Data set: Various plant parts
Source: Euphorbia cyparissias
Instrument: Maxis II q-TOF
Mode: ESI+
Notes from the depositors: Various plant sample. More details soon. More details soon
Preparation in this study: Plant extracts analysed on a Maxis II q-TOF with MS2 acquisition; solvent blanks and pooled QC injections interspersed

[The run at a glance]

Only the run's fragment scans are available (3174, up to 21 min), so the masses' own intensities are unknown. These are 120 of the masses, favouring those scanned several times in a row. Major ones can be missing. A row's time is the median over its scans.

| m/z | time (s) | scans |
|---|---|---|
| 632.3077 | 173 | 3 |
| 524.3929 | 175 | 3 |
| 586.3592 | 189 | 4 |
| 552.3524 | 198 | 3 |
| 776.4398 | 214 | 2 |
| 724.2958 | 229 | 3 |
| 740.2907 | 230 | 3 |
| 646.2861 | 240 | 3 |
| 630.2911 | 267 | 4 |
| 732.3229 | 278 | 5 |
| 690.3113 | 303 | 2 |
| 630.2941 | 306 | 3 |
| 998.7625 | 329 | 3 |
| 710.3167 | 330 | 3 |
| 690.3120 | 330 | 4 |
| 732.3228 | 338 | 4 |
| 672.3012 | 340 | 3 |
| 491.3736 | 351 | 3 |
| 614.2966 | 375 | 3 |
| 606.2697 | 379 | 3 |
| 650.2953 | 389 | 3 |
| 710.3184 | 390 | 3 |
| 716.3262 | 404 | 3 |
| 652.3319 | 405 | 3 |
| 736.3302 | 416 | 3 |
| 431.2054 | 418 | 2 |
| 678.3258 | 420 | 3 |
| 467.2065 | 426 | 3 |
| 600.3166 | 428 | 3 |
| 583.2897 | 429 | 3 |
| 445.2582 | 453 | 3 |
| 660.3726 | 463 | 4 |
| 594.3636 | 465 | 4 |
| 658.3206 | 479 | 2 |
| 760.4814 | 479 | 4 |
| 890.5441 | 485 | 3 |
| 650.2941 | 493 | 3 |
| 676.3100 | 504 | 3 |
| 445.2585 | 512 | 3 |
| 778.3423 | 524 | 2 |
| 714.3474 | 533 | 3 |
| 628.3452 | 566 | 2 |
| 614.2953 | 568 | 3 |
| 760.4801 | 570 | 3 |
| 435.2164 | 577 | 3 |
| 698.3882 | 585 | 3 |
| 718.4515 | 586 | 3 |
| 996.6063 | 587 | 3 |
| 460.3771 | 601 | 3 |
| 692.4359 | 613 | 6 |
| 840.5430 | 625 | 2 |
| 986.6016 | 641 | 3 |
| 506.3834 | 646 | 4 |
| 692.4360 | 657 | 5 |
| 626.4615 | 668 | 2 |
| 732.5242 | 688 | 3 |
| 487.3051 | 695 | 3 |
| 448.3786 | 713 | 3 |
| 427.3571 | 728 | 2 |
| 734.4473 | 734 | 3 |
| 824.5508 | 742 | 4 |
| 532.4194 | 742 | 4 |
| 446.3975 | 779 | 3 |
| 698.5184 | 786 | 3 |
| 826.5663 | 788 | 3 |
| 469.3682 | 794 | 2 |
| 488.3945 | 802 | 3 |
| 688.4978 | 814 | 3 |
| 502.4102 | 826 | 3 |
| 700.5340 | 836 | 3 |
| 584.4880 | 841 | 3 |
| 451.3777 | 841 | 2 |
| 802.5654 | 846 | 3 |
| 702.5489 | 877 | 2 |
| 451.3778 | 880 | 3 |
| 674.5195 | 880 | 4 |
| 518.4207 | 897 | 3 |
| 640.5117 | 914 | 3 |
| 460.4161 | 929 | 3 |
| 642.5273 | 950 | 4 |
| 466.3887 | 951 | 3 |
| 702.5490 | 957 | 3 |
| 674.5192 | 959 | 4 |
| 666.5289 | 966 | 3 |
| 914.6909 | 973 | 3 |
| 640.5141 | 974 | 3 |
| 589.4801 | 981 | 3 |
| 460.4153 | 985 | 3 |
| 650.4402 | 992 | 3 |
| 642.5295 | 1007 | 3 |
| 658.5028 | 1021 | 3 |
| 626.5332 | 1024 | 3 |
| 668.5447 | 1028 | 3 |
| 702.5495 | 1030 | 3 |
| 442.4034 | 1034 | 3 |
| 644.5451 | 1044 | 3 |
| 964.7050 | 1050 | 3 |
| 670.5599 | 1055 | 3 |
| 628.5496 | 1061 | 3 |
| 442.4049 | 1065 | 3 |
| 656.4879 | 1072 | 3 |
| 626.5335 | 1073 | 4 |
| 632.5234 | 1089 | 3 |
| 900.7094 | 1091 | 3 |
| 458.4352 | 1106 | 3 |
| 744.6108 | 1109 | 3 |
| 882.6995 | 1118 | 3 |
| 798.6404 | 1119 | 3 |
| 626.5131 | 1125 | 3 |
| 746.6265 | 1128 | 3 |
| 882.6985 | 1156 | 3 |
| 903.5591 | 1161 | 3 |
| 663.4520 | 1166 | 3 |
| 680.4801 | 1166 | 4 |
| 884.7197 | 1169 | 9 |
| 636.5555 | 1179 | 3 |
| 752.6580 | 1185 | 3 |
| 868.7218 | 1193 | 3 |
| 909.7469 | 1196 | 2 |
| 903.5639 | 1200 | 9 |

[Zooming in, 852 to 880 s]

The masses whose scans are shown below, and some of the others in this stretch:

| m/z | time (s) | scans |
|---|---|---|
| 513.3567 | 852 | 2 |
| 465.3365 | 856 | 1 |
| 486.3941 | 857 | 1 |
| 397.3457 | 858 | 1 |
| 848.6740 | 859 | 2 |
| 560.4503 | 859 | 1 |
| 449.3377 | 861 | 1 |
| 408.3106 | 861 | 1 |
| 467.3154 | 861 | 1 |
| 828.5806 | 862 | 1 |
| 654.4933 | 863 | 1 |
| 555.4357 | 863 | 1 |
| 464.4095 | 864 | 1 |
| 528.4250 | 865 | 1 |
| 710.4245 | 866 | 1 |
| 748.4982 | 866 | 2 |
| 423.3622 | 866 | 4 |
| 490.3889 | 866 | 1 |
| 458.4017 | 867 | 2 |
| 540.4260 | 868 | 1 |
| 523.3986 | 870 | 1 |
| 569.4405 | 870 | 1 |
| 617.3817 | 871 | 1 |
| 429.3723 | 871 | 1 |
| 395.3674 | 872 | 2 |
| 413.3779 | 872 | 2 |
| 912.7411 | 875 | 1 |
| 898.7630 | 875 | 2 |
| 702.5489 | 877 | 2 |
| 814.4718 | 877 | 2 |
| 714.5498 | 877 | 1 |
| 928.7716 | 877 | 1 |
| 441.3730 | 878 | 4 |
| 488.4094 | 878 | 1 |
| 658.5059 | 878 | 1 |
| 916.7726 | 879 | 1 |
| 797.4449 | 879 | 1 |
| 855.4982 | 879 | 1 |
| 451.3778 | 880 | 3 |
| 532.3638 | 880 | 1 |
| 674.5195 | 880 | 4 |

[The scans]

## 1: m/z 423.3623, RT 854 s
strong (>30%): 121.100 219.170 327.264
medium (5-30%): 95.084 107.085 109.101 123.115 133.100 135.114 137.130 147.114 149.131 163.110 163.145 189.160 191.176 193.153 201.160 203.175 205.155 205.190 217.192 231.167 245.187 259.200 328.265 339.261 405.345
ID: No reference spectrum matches. Candidate ion formulas, none certain: C25H47N2O3+ 0.10.

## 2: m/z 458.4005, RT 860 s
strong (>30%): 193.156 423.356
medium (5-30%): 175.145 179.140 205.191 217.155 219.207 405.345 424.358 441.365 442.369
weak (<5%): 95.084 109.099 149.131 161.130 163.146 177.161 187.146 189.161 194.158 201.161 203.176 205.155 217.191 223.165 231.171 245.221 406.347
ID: Best ion formula, uncertain: C30H52NO2+. A better scan would help confirm this. Some main peaks are unassigned, so the spectrum may be mixed.

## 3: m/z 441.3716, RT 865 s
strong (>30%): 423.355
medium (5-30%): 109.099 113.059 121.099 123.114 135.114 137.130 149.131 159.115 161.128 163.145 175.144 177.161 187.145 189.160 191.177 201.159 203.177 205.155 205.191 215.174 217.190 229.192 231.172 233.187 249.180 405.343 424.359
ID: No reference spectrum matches. Candidate ion formulas, none certain: C25H49N2O4+ 0.16.

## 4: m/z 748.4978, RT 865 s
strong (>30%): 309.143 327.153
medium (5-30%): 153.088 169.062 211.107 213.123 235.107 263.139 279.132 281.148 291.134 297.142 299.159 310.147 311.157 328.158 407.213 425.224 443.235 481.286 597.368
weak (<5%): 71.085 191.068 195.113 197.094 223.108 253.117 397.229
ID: The ion is C42H70NO10+. Confidence 0.97.
Peak assignments:
71.085: C5H11+
191.068: C11H11O3+
197.094: C14H13O+
291.134: C20H19O2+
597.368: C32H53O10+ (C10H17N lost)

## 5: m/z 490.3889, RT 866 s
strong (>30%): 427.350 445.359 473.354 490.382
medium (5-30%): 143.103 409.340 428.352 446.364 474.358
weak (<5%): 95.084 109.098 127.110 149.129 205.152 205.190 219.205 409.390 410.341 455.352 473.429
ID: Best ion formula, uncertain: C30H52NO4+.

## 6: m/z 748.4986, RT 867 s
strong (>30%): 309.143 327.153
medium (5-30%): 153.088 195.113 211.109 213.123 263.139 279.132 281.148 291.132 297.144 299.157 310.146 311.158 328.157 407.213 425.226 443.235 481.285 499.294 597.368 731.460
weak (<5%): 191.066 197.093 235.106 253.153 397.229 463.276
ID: The ion is C42H70NO10+. Confidence 0.97.
Peak assignments:
211.109: C15H15O+
499.294: C26H43O9+
597.368: C32H53O10+ (C10H17N lost)

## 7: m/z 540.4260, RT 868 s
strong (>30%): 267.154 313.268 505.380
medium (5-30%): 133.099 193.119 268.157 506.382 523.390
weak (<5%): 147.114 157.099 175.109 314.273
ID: Best ion formula, uncertain: C31H58NO6+. A better scan would help confirm this. Some main peaks are unassigned, so the spectrum may be mixed.

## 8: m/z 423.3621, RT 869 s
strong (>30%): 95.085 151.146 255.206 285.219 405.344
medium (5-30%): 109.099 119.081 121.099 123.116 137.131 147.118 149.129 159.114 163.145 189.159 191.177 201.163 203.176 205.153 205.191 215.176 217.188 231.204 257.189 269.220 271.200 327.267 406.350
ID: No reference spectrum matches. Candidate ion formulas, none certain: C25H47N2O3+ 0.09.

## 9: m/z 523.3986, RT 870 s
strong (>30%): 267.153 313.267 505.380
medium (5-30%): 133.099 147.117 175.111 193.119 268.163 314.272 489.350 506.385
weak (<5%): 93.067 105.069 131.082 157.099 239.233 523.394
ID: Best ion formula, uncertain: C31H55O6+. Another ion of the same compound would help confirm this. Some main peaks are unassigned, so the spectrum may be mixed.

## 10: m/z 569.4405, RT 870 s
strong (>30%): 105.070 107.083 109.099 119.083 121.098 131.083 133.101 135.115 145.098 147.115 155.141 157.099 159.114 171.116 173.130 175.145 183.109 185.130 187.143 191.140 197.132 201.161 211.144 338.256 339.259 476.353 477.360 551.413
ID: Best ion formula, uncertain: C40H57O2+. Some main peaks are unassigned, so the spectrum may be mixed.

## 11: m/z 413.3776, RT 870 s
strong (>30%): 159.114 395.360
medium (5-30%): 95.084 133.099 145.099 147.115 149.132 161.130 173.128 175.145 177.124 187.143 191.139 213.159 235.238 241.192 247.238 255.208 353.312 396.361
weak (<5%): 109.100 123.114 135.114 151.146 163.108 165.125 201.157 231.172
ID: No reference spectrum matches. Candidate ion formulas, none certain: C24H49N2O3+ 0.10.

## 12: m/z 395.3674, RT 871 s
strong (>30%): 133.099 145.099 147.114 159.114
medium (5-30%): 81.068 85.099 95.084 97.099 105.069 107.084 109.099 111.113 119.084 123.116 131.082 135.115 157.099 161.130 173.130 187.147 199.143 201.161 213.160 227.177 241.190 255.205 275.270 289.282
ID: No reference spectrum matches. Candidate ion formulas, none certain: C24H47N2O2+ 0.11. Fragments with one fitting formula: 97.099 C7H13+.

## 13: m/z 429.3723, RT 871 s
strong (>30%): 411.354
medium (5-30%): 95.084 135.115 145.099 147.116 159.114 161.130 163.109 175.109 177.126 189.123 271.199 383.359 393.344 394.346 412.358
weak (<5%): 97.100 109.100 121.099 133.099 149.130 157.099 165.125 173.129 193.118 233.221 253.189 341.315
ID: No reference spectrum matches. Candidate ion formulas, none certain: C24H49N2O4+ 0.10.

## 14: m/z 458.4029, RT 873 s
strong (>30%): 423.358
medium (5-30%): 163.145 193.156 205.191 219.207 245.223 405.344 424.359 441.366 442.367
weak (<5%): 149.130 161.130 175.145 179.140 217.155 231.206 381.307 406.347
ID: C30H52NO2+; most likely C30H48O2 as [M+NH4]+. No structure assigned. A better scan would help confirm this. Confidence 0.91.
Peak assignments:
193.156: C13H21O+
423.358: C30H47O+ (H2O + NH3 lost)

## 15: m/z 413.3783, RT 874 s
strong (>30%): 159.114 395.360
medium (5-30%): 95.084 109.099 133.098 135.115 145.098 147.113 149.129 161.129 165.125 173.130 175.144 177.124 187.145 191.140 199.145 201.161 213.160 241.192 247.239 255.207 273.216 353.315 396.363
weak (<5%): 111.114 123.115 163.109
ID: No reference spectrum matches. Candidate ion formulas, none certain: C24H49N2O3+ 0.12.

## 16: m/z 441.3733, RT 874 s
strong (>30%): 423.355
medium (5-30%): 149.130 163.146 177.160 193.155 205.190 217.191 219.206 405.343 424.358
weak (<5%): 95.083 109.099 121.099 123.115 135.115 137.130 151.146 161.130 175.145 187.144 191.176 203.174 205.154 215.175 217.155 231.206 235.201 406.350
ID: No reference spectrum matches. Candidate ion formulas, none certain: C25H49N2O4+ 0.08.

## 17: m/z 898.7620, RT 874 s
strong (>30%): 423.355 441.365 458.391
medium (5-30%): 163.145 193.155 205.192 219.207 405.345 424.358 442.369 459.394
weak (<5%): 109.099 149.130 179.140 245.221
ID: Best ion formula, uncertain: C60H100NO4+. Another ion of the same compound would help confirm this. Some main peaks are unassigned, so the spectrum may be mixed.

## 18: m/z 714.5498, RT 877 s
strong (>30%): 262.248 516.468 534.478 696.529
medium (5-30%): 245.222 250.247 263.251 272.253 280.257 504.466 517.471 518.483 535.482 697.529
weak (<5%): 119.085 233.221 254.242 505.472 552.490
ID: A weak lead: HexCer 34:2;O3, C40H75NO9, [M+H]+.

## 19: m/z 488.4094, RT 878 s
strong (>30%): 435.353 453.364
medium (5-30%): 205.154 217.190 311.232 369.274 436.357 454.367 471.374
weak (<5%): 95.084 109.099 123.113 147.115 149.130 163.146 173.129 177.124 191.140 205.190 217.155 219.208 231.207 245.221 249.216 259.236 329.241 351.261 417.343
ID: C31H54NO3+; most likely C31H50O3 as [M+NH4]+. No structure assigned.

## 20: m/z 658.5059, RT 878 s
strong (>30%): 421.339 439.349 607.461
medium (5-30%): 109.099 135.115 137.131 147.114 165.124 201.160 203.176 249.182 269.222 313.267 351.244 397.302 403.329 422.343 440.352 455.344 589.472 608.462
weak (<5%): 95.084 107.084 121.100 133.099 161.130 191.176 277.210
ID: Best ion formula, uncertain: C40H68NO6+. A better scan would help confirm this. Confidence 0.76.
Peak assignments:
95.084: C7H11+
107.084: C8H11+
109.099: C8H13+
135.115: C10H15+
137.131: C10H17+
249.182: C16H25O2+

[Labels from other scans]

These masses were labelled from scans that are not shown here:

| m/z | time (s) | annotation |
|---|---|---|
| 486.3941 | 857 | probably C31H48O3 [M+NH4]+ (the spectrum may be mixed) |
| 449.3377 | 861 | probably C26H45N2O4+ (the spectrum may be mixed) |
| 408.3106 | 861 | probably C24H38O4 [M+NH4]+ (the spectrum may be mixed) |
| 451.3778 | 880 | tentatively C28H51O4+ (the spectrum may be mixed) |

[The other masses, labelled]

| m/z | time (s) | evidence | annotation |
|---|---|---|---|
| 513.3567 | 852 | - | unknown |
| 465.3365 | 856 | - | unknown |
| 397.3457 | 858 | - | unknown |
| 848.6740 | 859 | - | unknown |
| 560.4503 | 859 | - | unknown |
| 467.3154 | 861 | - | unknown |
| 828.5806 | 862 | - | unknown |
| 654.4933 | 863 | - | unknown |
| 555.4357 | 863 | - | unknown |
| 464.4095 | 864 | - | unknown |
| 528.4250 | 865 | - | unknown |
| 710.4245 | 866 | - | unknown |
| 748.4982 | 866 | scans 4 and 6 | C42H70NO10+ |
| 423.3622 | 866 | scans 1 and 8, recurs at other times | unknown (perhaps background, or a peak's tail) |
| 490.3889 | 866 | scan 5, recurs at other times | tentatively C30H52NO4+ (perhaps background, or a peak's tail) |
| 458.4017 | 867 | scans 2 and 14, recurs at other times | probably C30H48O2 [M+NH4]+ (perhaps background, or a peak's tail) |
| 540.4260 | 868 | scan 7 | tentatively C31H58NO6+ (the spectrum may be mixed) |
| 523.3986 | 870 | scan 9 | tentatively C31H55O6+ (the spectrum may be mixed) |
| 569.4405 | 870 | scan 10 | tentatively C40H57O2+ (the spectrum may be mixed) |
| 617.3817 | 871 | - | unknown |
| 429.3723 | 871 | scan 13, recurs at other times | unknown (perhaps background, or a peak's tail) |
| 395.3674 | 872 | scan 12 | unknown |
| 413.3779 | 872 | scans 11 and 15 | unknown |
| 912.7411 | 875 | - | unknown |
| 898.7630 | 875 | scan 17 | tentatively C60H100NO4+ (the spectrum may be mixed) |
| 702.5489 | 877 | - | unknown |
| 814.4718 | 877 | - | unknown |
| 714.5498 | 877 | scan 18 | tentatively HexCer 34:2;O3, C40H75NO9 [M+H]+ |
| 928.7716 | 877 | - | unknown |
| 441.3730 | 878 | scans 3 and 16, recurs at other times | unknown (perhaps background, or a peak's tail) |
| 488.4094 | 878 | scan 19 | probably C31H50O3 [M+NH4]+ |
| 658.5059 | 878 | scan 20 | tentatively C40H68NO6+ |
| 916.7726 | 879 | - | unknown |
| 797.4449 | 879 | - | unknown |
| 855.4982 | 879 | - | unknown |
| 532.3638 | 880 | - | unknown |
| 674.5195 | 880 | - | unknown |